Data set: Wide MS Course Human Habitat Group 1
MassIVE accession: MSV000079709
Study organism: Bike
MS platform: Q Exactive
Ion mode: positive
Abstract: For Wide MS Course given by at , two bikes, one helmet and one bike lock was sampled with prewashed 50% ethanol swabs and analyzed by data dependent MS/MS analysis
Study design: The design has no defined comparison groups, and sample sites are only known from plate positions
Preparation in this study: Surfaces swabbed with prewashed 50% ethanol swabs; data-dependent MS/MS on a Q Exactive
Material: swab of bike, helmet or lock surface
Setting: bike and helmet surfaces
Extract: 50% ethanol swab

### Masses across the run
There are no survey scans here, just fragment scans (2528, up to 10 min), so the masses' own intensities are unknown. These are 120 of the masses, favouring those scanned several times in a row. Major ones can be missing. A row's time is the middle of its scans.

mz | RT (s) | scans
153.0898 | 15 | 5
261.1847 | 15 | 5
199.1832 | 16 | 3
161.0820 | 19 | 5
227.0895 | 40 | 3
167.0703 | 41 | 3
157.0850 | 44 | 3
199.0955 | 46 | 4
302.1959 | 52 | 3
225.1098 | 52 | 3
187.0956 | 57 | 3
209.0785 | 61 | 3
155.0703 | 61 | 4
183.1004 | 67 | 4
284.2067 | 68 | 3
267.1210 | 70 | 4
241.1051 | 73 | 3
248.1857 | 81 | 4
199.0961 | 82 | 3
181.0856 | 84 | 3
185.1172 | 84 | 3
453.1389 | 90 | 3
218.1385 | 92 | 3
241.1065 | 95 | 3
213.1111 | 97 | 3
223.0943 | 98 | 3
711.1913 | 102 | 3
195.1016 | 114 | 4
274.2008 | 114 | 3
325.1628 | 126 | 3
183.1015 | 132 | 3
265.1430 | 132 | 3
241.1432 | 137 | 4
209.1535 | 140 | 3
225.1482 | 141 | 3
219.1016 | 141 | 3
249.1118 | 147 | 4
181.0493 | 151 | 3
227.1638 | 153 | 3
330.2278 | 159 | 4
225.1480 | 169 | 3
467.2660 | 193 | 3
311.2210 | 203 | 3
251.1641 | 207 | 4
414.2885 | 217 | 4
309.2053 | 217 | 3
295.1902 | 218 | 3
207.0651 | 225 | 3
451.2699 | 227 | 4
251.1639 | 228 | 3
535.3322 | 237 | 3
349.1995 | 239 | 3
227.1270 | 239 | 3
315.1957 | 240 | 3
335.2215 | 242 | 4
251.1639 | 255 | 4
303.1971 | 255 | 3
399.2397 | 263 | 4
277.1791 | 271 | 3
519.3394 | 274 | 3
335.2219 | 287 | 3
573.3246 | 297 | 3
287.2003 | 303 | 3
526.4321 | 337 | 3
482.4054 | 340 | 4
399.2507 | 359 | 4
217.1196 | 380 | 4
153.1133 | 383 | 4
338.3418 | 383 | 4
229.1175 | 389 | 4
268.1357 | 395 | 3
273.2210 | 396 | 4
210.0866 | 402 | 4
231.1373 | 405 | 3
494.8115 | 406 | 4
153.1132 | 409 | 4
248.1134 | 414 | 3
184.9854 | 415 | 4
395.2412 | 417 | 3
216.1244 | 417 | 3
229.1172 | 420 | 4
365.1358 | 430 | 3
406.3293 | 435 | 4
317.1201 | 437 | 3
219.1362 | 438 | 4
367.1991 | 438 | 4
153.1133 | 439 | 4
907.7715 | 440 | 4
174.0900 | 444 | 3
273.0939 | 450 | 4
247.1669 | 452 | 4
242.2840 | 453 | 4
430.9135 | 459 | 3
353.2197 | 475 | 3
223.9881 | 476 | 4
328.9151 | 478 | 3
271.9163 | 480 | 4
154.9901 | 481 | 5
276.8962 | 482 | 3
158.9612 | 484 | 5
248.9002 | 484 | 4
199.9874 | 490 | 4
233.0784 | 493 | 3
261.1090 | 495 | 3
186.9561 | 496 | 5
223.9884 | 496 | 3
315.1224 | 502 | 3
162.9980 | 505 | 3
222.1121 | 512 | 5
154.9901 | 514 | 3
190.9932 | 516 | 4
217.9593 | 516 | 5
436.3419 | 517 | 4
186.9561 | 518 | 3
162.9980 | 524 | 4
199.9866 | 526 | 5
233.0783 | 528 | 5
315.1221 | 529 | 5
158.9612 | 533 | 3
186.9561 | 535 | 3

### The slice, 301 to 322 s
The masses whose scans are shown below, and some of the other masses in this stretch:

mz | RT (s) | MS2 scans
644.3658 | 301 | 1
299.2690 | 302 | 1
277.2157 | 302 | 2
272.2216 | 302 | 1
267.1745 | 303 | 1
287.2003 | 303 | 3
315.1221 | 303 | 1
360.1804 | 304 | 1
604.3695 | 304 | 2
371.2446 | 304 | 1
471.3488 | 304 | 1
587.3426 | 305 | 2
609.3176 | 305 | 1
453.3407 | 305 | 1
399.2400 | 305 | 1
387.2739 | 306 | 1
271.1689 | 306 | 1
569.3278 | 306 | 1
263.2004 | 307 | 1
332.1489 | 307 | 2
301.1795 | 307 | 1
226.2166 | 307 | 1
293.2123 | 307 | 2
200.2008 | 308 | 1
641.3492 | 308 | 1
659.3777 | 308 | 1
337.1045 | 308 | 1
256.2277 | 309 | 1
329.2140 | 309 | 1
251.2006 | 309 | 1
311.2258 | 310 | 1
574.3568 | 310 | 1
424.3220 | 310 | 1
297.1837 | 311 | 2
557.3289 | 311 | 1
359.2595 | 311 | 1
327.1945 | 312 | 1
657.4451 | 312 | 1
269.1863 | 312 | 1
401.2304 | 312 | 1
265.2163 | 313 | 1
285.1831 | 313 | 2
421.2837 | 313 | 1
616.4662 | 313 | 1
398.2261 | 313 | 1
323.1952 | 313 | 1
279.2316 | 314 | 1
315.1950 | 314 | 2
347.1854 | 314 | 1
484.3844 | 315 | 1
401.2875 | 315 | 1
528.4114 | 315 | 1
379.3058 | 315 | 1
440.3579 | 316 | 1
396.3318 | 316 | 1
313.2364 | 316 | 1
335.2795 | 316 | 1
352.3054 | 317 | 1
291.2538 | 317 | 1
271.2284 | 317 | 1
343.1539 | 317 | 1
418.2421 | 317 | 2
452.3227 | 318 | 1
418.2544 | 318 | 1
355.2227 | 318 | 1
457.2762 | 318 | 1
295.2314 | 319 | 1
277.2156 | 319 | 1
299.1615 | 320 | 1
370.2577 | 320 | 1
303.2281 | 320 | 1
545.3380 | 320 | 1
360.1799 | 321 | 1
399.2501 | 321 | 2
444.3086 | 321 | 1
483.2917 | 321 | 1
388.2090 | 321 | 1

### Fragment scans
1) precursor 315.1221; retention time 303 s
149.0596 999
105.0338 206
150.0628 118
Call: Likely Diethylene glycol dibenzoate, O=C(OCCOCCOC(=O)c1ccccc1)c1ccccc1 or a close isomer (C18H18O5, [M+H]+). Estimated probability 0.89.
Assigned peaks:
105.0338: C7H5O+
149.0596: C9H9O2+ loss of C9H10O3
Chance of each structure for C18H18O5 [M+H]+:
Diethylene glycol dibenzoate, O=C(OCCOCCOC(=O)c1ccccc1)c1ccccc1: 42%
other: 58%

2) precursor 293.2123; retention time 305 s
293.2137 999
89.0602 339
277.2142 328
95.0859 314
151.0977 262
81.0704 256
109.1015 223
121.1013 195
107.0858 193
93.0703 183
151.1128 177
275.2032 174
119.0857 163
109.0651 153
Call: Losses from the precursor: H2O to 275.2032. By mass alone: 119.0857 C9H11+, 109.1015 C8H13+, 109.0651 C7H9O+, 107.0858 C8H11+, 95.0859 C7H11+, 93.0703 C7H9+, 89.0602 C4H9O2+, 81.0704 C6H9+. Possible markers: 89.0602 (polyethylene glycol unit).

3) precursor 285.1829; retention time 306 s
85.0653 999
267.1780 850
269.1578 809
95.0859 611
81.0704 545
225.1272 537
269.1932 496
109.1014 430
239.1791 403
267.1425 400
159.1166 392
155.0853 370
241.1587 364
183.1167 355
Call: By mass alone: 159.1166 C12H15+, 155.0853 C12H11+, 109.1014 C8H13+, 95.0859 C7H11+, 85.0653 C5H9O+, 81.0704 C6H9+.

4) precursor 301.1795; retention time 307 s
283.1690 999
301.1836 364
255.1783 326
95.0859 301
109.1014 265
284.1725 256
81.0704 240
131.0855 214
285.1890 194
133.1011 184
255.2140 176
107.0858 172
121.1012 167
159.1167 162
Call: The ion is C19H25O3+. Estimated probability 0.97.
Assigned peaks:
81.0704: C6H9+
95.0859: C7H11+
107.0858: C8H11+ loss of C11H14O3
109.1014: C8H13+ loss of C11H12O3
131.0855: C10H11+ loss of C9H14O3
159.1167: C12H15+ loss of C7H10O3
283.1690: C19H23O2+ loss of H2O
301.1836: precursor

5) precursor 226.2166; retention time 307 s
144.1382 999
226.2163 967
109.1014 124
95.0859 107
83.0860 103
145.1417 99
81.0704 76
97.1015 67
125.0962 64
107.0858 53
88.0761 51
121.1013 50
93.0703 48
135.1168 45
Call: Ion C14H28NO+, likely [M+H]+ of C14H27NO; structure open. Estimated probability 0.80.
Assigned peaks:
81.0704: C6H9+ loss of C8H19NO
83.0860: C6H11+ loss of C8H17NO
88.0761: C4H10NO+ loss of C10H18
93.0703: C7H9+
95.0859: C7H11+ loss of C7H17NO
97.1015: C7H13+ loss of C7H15NO
107.0858: C8H11+
109.1014: C8H13+ loss of C6H15NO
144.1382: C8H18NO+ loss of C6H10
226.2163: precursor
Chance of each structure for C14H27NO [M+H]+:
N-(cyclopentylmethyl)octanamide, CCCCCCCC(=O)NCC1CCCC1: 16%
N-cyclohexyloctanamide, CCCCCCCC(=O)NC1CCCCC1: 13%
other: 71%

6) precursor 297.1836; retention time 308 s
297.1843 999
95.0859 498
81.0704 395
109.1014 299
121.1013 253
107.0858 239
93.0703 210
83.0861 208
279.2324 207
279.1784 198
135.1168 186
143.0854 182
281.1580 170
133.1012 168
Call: Best ion formula, uncertain: C20H25O2+. Estimated probability 0.68.
Assigned peaks:
81.0704: C6H9+
83.0861: C6H11+
93.0703: C7H9+
95.0859: C7H11+
107.0858: C8H11+ loss of C12H14O2
109.1014: C8H13+ loss of C12H12O2
135.1168: C10H15+ loss of C10H10O2
143.0854: C11H11+ loss of C9H14O2
297.1843: precursor
Chance of each structure for C20H24O2 [M+H]+:
Exemestane, C=C1CC2C(CCC3(C)C(=O)CCC23)C2(C)C=CC(=O)C=C12: 21%
other: 79%

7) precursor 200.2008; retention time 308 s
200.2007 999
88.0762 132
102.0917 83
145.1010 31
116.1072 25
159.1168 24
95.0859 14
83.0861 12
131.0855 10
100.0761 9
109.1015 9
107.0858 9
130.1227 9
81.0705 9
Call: Likely Dodecanamide, CCCCCCCCCCCC(N)=O or a close isomer (C12H25NO, [M+H]+). Estimated probability 0.73.
Assigned peaks:
81.0705: C6H9+
83.0861: C6H11+ loss of C6H15NO
88.0762: C4H10NO+ loss of C8H16
95.0859: C7H11+
100.0761: C5H10NO+ loss of C7H16
102.0917: C5H12NO+ loss of C7H14
107.0858: C8H11+
109.1015: C8H13+
116.1072: C6H14NO+ loss of C6H12
130.1227: C7H16NO+ loss of C5H10
200.2007: precursor

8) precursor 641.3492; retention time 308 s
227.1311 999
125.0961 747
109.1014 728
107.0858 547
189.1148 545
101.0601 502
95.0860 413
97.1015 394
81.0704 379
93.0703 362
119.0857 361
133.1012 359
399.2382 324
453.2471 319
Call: By mass alone: 119.0857 C9H11+, 109.1014 C8H13+, 107.0858 C8H11+, 101.0601 C5H9O2+, 97.1015 C7H13+, 95.0860 C7H11+, 93.0703 C7H9+, 81.0704 C6H9+. Tentative formulas, best first: C28H53N2O14+ 0.08.

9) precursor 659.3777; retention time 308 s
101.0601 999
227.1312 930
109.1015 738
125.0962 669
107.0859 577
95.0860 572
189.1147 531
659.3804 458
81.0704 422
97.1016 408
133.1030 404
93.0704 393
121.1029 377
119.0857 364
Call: By mass alone: 119.0857 C9H11+, 109.1015 C8H13+, 107.0859 C8H11+, 101.0601 C5H9O2+, 97.1016 C7H13+, 95.0860 C7H11+, 93.0704 C7H9+, 81.0704 C6H9+.

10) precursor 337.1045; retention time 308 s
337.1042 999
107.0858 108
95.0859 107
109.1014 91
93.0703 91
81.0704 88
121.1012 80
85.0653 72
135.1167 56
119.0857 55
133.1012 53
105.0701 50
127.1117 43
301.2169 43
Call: Ion C18H18NaO5+, likely [M+Na]+ of C18H18O5; structure open. Estimated probability 0.73.
Assigned peaks:
81.0704: C6H9+
85.0653: C5H9O+
93.0703: C7H9+
95.0859: C7H11+
105.0701: C8H9+
107.0858: C8H11+
109.1014: C8H13+
119.0857: C9H11+
135.1167: C10H15+
337.1042: precursor

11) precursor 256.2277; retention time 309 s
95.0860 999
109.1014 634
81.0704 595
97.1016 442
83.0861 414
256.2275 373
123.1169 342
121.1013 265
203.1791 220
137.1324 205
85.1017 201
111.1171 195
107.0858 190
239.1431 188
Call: The ion is C15H30NO2+. Estimated probability 0.99.
Assigned peaks:
81.0704: C6H9+ loss of C9H21NO2
83.0861: C6H11+ loss of C9H19NO2
85.1017: C6H13+ loss of C9H17NO2
95.0860: C7H11+ loss of C8H19NO2
97.1016: C7H13+ loss of C8H17NO2
107.0858: C8H11+
109.1014: C8H13+ loss of C7H17NO2
111.1171: C8H15+ loss of C7H15NO2
123.1169: C9H15+ loss of C6H15NO2
137.1324: C10H17+ loss of C5H13NO2
203.1791: C15H23+ loss of 2 H2O + NH3
256.2275: precursor

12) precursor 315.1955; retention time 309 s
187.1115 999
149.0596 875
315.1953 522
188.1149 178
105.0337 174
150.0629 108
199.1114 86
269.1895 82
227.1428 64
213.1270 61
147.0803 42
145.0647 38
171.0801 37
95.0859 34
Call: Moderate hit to 1,4a-dimethyl-9-oxo-7-propan-2-yl-3,4,10,10a-tetrahydro-2H-phenanthrene-1-carboxylic acid, CC(C)c1ccc2c(c1)C(=O)CC1C(C)(C(=O)O)CCCC21C; C20H26O3 as [M+H]+. The formula is firmer than the structure. Compound class: Prenol lipids.
Assigned peaks:
145.0647: C10H9O+ loss of C10H18O2
147.0803: C10H11O+ loss of C10H16O2
171.0801: C12H11O+ loss of C8H16O2
187.1115: C13H15O+ loss of C7H12O2
199.1114: C14H15O+ loss of C6H12O2
213.1270: C15H17O+ loss of C5H10O2
227.1428: C16H19O+ loss of C4H8O2
269.1895: C19H25O+ loss of CH2O2
315.1953: precursor

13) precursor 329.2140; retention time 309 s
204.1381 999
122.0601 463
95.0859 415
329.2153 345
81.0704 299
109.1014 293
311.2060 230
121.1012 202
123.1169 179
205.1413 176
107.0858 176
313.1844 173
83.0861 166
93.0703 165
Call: By mass alone: 123.1169 C9H15+, 122.0601 C7H8NO+, 109.1014 C8H13+, 107.0858 C8H11+, 95.0859 C7H11+, 93.0703 C7H9+, 83.0861 C6H11+, 81.0704 C6H9+.

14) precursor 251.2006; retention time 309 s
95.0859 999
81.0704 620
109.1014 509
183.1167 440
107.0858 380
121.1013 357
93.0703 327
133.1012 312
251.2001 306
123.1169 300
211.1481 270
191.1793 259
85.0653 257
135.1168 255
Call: The ion is C16H27O2+. Estimated probability 1.00.
Assigned peaks:
81.0704: C6H9+ loss of C10H18O2
85.0653: C5H9O+ loss of C11H18O
93.0703: C7H9+ loss of C9H18O2
95.0859: C7H11+ loss of C9H16O2
107.0858: C8H11+ loss of C8H16O2
109.1014: C8H13+ loss of C8H14O2
123.1169: C9H15+ loss of C7H12O2
135.1168: C10H15+ loss of C6H12O2
191.1793: C14H23+ loss of C2H4O2
251.2001: precursor

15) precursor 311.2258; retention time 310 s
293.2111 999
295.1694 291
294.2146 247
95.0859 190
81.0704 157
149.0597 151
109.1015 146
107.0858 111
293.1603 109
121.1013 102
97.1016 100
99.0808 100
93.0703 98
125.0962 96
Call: By mass alone: 109.1015 C8H13+, 107.0858 C8H11+, 99.0808 C6H11O+, 97.1016 C7H13+, 95.0859 C7H11+, 93.0703 C7H9+, 81.0704 C6H9+.

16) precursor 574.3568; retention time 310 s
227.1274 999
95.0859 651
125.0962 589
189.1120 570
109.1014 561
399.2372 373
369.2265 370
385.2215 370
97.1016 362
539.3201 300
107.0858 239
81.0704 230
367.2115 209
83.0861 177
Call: Losses from the precursor: H2O + NH3 to 539.3201. By mass alone: 109.1014 C8H13+, 107.0858 C8H11+, 97.1016 C7H13+, 95.0859 C7H11+, 83.0861 C6H11+, 81.0704 C6H9+. Tentative formulas, best first: C29H52NO10+ 0.33.

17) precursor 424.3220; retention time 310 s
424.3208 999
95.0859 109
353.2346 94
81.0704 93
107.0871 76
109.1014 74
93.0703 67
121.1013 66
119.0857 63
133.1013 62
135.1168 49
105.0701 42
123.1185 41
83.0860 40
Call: By mass alone: 135.1168 C10H15+, 119.0857 C9H11+, 109.1014 C8H13+, 105.0701 C8H9+, 95.0859 C7H11+, 93.0703 C7H9+, 83.0860 C6H11+, 81.0704 C6H9+. Tentative formulas, best first: C28H42NO2+ 0.42. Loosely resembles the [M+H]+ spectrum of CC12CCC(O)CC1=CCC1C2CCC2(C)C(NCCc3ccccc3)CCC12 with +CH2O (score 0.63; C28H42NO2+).

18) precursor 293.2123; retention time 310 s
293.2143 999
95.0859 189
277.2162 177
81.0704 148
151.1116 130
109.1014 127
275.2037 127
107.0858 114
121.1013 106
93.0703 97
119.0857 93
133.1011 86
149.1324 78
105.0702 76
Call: By mass alone: 151.1116 C10H15O+, 149.1324 C11H17+, 119.0857 C9H11+, 109.1014 C8H13+, 107.0858 C8H11+, 105.0702 C8H9+, 95.0859 C7H11+, 93.0703 C7H9+, 81.0704 C6H9+.

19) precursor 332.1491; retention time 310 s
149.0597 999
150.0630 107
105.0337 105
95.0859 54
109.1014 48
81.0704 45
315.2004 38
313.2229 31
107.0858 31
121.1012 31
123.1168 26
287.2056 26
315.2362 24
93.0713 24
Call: Elutes with scan 1, and together they fit one molecule, C18H18O5, as [M+H]+ there and [M+NH4]+ here. Likely Diethylene glycol dibenzoate, O=C(OCCOCCOC(=O)c1ccccc1)c1ccccc1 or a close isomer (C18H18O5, [M+NH4]+). Estimated probability 0.75.
Assigned peaks:
81.0704: C6H9+
95.0859: C7H11+
105.0337: C7H5O+
109.1014: C8H13+
149.0597: C9H9O2+ loss of C9H13NO3
Chance of each structure for C18H18O5 [M+NH4]+:
Diethylene glycol dibenzoate, O=C(OCCOCCOC(=O)c1ccccc1)c1ccccc1: 32%
other: 68%

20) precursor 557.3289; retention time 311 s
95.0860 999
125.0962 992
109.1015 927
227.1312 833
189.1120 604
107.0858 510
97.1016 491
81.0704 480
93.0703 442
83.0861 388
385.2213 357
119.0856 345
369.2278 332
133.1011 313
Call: By mass alone: 119.0856 C9H11+, 109.1015 C8H13+, 107.0858 C8H11+, 97.1016 C7H13+, 95.0860 C7H11+, 93.0703 C7H9+, 83.0861 C6H11+, 81.0704 C6H9+.

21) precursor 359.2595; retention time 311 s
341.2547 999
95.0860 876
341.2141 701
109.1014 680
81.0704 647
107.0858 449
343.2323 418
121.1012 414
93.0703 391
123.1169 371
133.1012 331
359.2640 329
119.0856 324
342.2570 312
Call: By mass alone: 123.1169 C9H15+, 119.0856 C9H11+, 109.1014 C8H13+, 107.0858 C8H11+, 95.0860 C7H11+, 93.0703 C7H9+, 81.0704 C6H9+.

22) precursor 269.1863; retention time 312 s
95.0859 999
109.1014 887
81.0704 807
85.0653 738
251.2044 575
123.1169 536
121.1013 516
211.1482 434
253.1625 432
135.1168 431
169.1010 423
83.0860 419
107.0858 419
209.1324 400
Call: Best ion formula, uncertain: C14H25N2O3+. This spectrum alone may not be enough to confirm it. Estimated probability 0.62.
Assigned peaks:
81.0704: C6H9+ loss of C8H16N2O3
83.0860: C6H11+ loss of C8H14N2O3
85.0653: C5H9O+ loss of C9H16N2O2
95.0859: C7H11+ loss of C7H14N2O3
107.0858: C8H11+ loss of C6H14N2O3
109.1014: C8H13+ loss of C6H12N2O3
123.1169: C9H15+ loss of C5H10N2O3
135.1168: C10H15+ loss of C4H10N2O3
169.1010: C13H13+

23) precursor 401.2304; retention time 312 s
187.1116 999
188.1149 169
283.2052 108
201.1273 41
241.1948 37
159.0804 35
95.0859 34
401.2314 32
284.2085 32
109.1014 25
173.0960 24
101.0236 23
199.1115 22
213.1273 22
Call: Ion C24H33O5+, likely [M+H]+ of C24H32O5; structure open. Estimated probability 0.97. Likely class: Prenol lipids.
Assigned peaks:
187.1116: C13H15O+
201.1273: C14H17O+
283.2052: C20H27O+ loss of C4H6O4
401.2314: precursor
Chance of each structure for C24H32O5 [M+H]+:
Abiesadine q, CC(C)c1ccc2c(c1)C(=O)CC1C(C)(COC(=O)CCC(=O)O)CCCC21C: 44%
COC(=O)CC(=O)OCC1(C)CCCC2(C)c3ccc(C(C)C)cc3C(=O)CC12 (in silico): 4%
other: 52%

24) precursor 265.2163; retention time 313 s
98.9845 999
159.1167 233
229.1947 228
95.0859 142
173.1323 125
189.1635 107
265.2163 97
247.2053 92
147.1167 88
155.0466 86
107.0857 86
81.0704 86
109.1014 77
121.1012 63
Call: The ion is C17H29O2+. Some main peaks are unassigned, so the spectrum may be mixed.

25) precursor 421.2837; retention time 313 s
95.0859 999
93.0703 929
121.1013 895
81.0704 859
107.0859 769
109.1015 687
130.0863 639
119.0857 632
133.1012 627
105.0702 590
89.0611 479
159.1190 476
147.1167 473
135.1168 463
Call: By mass alone: 147.1167 C11H15+, 135.1168 C10H15+, 130.0863 C6H12NO2+, 119.0857 C9H11+, 109.1015 C8H13+, 107.0859 C8H11+, 105.0702 C8H9+, 95.0859 C7H11+, 93.0703 C7H9+, 81.0704 C6H9+.

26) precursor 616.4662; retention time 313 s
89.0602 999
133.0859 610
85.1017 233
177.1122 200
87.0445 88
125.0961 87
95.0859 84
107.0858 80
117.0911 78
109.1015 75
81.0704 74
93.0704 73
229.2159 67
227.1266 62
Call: By mass alone: 117.0911 C6H13O2+, 109.1015 C8H13+, 107.0858 C8H11+, 95.0859 C7H11+, 93.0704 C7H9+, 89.0602 C4H9O2+, 87.0445 C4H7O2+, 85.1017 C6H13+, 81.0704 C6H9+. Possible markers: 89.0602 (polyethylene glycol unit).

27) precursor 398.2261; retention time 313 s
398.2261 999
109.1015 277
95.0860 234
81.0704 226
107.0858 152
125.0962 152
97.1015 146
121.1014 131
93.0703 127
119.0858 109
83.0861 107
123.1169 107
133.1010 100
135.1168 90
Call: By mass alone: 135.1168 C10H15+, 123.1169 C9H15+, 119.0858 C9H11+, 109.1015 C8H13+, 107.0858 C8H11+, 97.1015 C7H13+, 95.0860 C7H11+, 93.0703 C7H9+, 83.0861 C6H11+, 81.0704 C6H9+. Tentative formulas, best first: C23H32N3OS+ 0.28.

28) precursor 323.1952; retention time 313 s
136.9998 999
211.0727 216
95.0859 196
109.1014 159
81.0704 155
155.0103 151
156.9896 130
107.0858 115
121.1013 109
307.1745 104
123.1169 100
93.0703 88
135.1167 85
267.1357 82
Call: By mass alone: 135.1167 C10H15+, 123.1169 C9H15+, 109.1014 C8H13+, 107.0858 C8H11+, 95.0859 C7H11+, 93.0703 C7H9+, 81.0704 C6H9+.

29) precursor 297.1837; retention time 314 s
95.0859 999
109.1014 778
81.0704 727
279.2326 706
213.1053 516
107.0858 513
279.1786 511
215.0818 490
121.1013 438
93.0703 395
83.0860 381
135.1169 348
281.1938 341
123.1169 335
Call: By mass alone: 135.1169 C10H15+, 123.1169 C9H15+, 109.1014 C8H13+, 107.0858 C8H11+, 95.0859 C7H11+, 93.0703 C7H9+, 83.0860 C6H11+, 81.0704 C6H9+. Tentative formulas, best first: C20H25O2+ 0.26.

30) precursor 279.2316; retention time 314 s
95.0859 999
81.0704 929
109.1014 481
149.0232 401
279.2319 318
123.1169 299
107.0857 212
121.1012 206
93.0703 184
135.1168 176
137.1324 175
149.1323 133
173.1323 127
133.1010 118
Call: The ion is C18H31O2+. Estimated probability 1.00. Likely class: Fatty Acyls.
Assigned peaks:
81.0704: C6H9+ loss of C12H22O2
93.0703: C7H9+ loss of C11H22O2
95.0859: C7H11+ loss of C11H20O2
107.0857: C8H11+ loss of C10H20O2
109.1014: C8H13+ loss of C10H18O2
123.1169: C9H15+ loss of C9H16O2
135.1168: C10H15+ loss of C8H16O2
137.1324: C10H17+ loss of C8H14O2
149.1323: C11H17+ loss of C7H14O2
279.2319: precursor

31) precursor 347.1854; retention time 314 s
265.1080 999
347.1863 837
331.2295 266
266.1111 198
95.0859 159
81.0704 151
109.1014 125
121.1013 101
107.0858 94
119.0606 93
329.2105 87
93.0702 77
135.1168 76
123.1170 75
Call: Best ion formula, uncertain: C20H27O5+. Estimated probability 0.57.
Assigned peaks:
81.0704: C6H9+
93.0702: C7H9+
95.0859: C7H11+
107.0858: C8H11+
109.1014: C8H13+
123.1170: C9H15+
135.1168: C10H15+
265.1080: C14H17O5+ loss of C6H10
347.1863: precursor

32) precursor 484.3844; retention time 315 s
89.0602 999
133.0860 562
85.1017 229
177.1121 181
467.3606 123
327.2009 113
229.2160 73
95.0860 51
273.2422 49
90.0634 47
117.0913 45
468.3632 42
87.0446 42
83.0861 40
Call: Ion C24H54NO8+, likely [M+NH4]+ of C24H50O8; structure open. Estimated probability 0.99. Likely class: Organooxygen compounds.
Assigned peaks:
85.1017: C6H13+
87.0446: C4H7O2+
89.0602: C4H9O2+
95.0860: C7H11+
117.0913: C6H13O2+
177.1121: C8H17O4+
229.2160: C14H29O2+
327.2009: C14H31O8+ loss of C10H23N
Chance of each structure for C24H50O8 [M+NH4]+:
CCCCCCCCCCOCCOCCOCCOCCOCCOCCOCCO: 50%
other: 50%

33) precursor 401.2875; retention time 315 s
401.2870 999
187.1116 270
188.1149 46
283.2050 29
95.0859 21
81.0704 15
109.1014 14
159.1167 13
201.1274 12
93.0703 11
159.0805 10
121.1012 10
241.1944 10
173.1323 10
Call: The ion is C20H42NaO6+. Another ion of the same compound would help confirm this.

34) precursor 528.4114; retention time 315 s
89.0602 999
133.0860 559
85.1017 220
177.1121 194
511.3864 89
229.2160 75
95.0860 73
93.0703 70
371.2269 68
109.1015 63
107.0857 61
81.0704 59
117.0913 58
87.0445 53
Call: Ion C26H58NO9+, likely [M+NH4]+ of C26H54O9; structure open. Estimated probability 0.98. Likely class: Organooxygen compounds.
Assigned peaks:
81.0704: C6H9+
85.1017: C6H13+
87.0445: C4H7O2+
89.0602: C4H9O2+
93.0703: C7H9+
95.0860: C7H11+
107.0857: C8H11+
109.1015: C8H13+
117.0913: C6H13O2+
177.1121: C8H17O4+
229.2160: C14H29O2+
371.2269: C16H35O9+ loss of C10H23N
Chance of each structure for C26H54O9 [M+NH4]+:
CCCCCCCCCCOCCOCCOCCOCCOCCOCCOCCOCCO: 46%
CC(C)CCCCCCCOCCOCCOCCOCCOCCOCCOCCOCCO: 5%
other: 49%

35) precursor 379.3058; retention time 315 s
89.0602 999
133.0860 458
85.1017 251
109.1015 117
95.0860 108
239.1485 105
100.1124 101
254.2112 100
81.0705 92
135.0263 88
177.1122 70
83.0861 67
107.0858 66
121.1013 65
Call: [M+H]+ of C20H42O6; a weak lead is 2-[2-[2-[2-(2-decoxyethoxy)ethoxy]ethoxy]ethoxy]ethanol, CCCCCCCCCCOCCOCCOCCOCCOCCO or something close to it. Estimated probability 0.60. Likely class: Organooxygen compounds.
Assigned peaks:
81.0705: C6H9+
83.0861: C6H11+
85.1017: C6H13+
89.0602: C4H9O2+
95.0860: C7H11+
107.0858: C8H11+
109.1015: C8H13+
177.1122: C8H17O4+
239.1485: C10H23O6+ loss of C10H20

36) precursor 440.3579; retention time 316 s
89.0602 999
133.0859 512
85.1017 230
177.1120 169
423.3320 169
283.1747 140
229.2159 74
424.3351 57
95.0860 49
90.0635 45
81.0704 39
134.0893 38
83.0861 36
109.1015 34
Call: Ion C22H50NO7+, likely [M+NH4]+ of C22H46O7; structure open. Estimated probability 0.99. Likely class: Organooxygen compounds.
Assigned peaks:
85.1017: C6H13+
89.0602: C4H9O2+
95.0860: C7H11+
177.1120: C8H17O4+
229.2159: C14H29O2+
283.1747: C12H27O7+ loss of C10H23N
423.3320: C22H47O7+ loss of NH3
Chance of each structure for C22H46O7 [M+NH4]+:
CCCCCCCCCCOCCOCCOCCOCCOCCOCCO: 45%
CC(C)CCCCCCCOCCOCCOCCOCCOCCOCCO: 6%
other: 49%

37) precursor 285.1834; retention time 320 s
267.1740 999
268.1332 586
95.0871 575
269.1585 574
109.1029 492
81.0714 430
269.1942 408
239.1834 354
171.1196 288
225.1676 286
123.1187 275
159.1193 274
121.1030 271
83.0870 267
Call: Losses from the precursor: H2O to 267.1740.

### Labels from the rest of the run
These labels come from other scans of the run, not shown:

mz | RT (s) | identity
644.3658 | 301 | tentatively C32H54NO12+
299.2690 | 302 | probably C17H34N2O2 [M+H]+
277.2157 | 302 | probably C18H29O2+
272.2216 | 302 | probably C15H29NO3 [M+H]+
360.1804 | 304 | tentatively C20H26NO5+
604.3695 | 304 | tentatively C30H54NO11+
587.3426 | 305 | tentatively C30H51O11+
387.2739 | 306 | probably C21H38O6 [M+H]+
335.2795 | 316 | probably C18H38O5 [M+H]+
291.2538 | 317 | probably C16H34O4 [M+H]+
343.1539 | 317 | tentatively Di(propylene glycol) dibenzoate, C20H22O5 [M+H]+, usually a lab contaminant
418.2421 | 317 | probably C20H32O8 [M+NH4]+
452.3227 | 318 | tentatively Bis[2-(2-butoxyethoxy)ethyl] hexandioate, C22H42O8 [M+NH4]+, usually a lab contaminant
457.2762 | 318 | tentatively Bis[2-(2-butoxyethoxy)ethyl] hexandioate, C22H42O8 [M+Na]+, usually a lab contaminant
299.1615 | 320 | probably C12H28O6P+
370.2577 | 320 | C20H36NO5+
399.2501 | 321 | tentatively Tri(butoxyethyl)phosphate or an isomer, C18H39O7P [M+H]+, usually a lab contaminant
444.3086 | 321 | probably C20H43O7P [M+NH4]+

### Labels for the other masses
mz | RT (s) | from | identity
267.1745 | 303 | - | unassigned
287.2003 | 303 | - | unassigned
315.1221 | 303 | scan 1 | likely Diethylene glycol dibenzoate or an isomer, C18H18O5 [M+H]+, usually a lab contaminant
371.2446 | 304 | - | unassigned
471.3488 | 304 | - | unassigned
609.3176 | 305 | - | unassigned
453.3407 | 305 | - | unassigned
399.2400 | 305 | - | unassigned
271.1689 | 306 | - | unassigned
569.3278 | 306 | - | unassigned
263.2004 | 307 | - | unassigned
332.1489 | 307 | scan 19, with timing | probably [M+NH4]+ of the molecule that gives 315.1221 (likely Diethylene glycol dibenzoate or an isomer), usually a lab contaminant
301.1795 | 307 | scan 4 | C19H25O3+
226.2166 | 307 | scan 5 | probably C14H27NO [M+H]+
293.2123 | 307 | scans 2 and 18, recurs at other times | unassigned (perhaps background, or a peak's tail)
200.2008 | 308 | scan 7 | likely Dodecanamide or an isomer, C12H25NO [M+H]+, usually a lab contaminant
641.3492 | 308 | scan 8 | unassigned
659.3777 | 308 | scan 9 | unassigned
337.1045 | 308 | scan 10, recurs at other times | probably C18H18O5 [M+Na]+ (perhaps background, or a peak's tail)
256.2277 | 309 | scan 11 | C15H30NO2+
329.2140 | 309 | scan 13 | unassigned
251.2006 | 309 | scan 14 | C16H27O2+
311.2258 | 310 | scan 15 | unassigned
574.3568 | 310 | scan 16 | unassigned
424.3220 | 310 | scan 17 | unassigned
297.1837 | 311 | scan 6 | tentatively C20H25O2+
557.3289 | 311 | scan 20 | unassigned
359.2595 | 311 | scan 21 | unassigned
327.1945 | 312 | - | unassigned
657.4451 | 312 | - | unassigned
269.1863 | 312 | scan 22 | tentatively C14H25N2O3+
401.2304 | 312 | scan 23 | probably C24H32O5 [M+H]+
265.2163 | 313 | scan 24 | probably C17H29O2+ (the spectrum may be mixed)
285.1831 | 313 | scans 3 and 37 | unassigned
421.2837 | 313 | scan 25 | unassigned
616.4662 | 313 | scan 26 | unassigned
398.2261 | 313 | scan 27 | unassigned
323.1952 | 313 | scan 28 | unassigned
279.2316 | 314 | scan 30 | C18H31O2+
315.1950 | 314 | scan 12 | tentatively 1,4a-dimethyl-9-oxo-7-propan-2-yl-3,4,10,10a-tetrahydro-2H-phenanthrene-1-carboxylic acid or an isomer, C20H26O3 [M+H]+
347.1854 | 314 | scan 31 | tentatively C20H27O5+
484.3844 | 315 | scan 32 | probably C24H50O8 [M+NH4]+, in a PEG-type series, so probably a contaminant
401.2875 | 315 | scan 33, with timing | probably [M+Na]+ of the molecule that gives 379.3058 (C20H42O6), usually a lab contaminant
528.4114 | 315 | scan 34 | probably C26H54O9 [M+NH4]+, in a PEG-type series, so probably a contaminant
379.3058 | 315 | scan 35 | tentatively 2-[2-[2-[2-(2-decoxyethoxy)ethoxy]ethoxy]ethoxy]ethanol or an isomer, C20H42O6 [M+H]+, usually a lab contaminant
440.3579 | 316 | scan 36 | probably C22H46O7 [M+NH4]+, in a PEG-type series, so probably a contaminant
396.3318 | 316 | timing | probably [M+NH4]+ of the molecule that gives 379.3058 (C20H42O6), usually a lab contaminant
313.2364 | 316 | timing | probably [M+Na]+ of the molecule that gives 291.2538 (C16H34O4)
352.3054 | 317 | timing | probably [M+NH4]+ of the molecule that gives 335.2795 (C18H38O5)
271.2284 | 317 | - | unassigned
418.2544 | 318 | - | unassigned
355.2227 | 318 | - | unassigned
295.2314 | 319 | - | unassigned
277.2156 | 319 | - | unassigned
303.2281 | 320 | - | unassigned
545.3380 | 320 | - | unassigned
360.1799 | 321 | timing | probably [M+NH4]+ of the molecule that gives 343.1539 (tentatively Di(propylene glycol) dibenzoate), usually a lab contaminant
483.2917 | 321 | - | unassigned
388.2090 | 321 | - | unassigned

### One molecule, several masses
- At 303 s, 2 masses probably come from one molecule, likely Diethylene glycol dibenzoate or an isomer (C18H18O5), usually a lab contaminant: 315.1221 [M+H]+ and 332.1489 [M+NH4]+.
- At 315 s, 3 masses probably come from one molecule, tentatively 2-[2-[2-[2-(2-decoxyethoxy)ethoxy]ethoxy]ethoxy]ethanol or an isomer (C20H42O6), usually a lab contaminant: 379.3058 [M+H]+, 401.2875 [M+Na]+ and 396.3318 [M+NH4]+.
- At 316 s, 2 masses probably come from one molecule, C18H38O5: 335.2795 [M+H]+ and 352.3054 [M+NH4]+.
- At 317 s, 2 masses probably come from one molecule, C16H34O4: 291.2538 [M+H]+ and 313.2364 [M+Na]+.
- At 317 s, 2 masses probably come from one molecule, tentatively Di(propylene glycol) dibenzoate (C20H22O5), usually a lab contaminant: 343.1539 [M+H]+ and 360.1799 [M+NH4]+.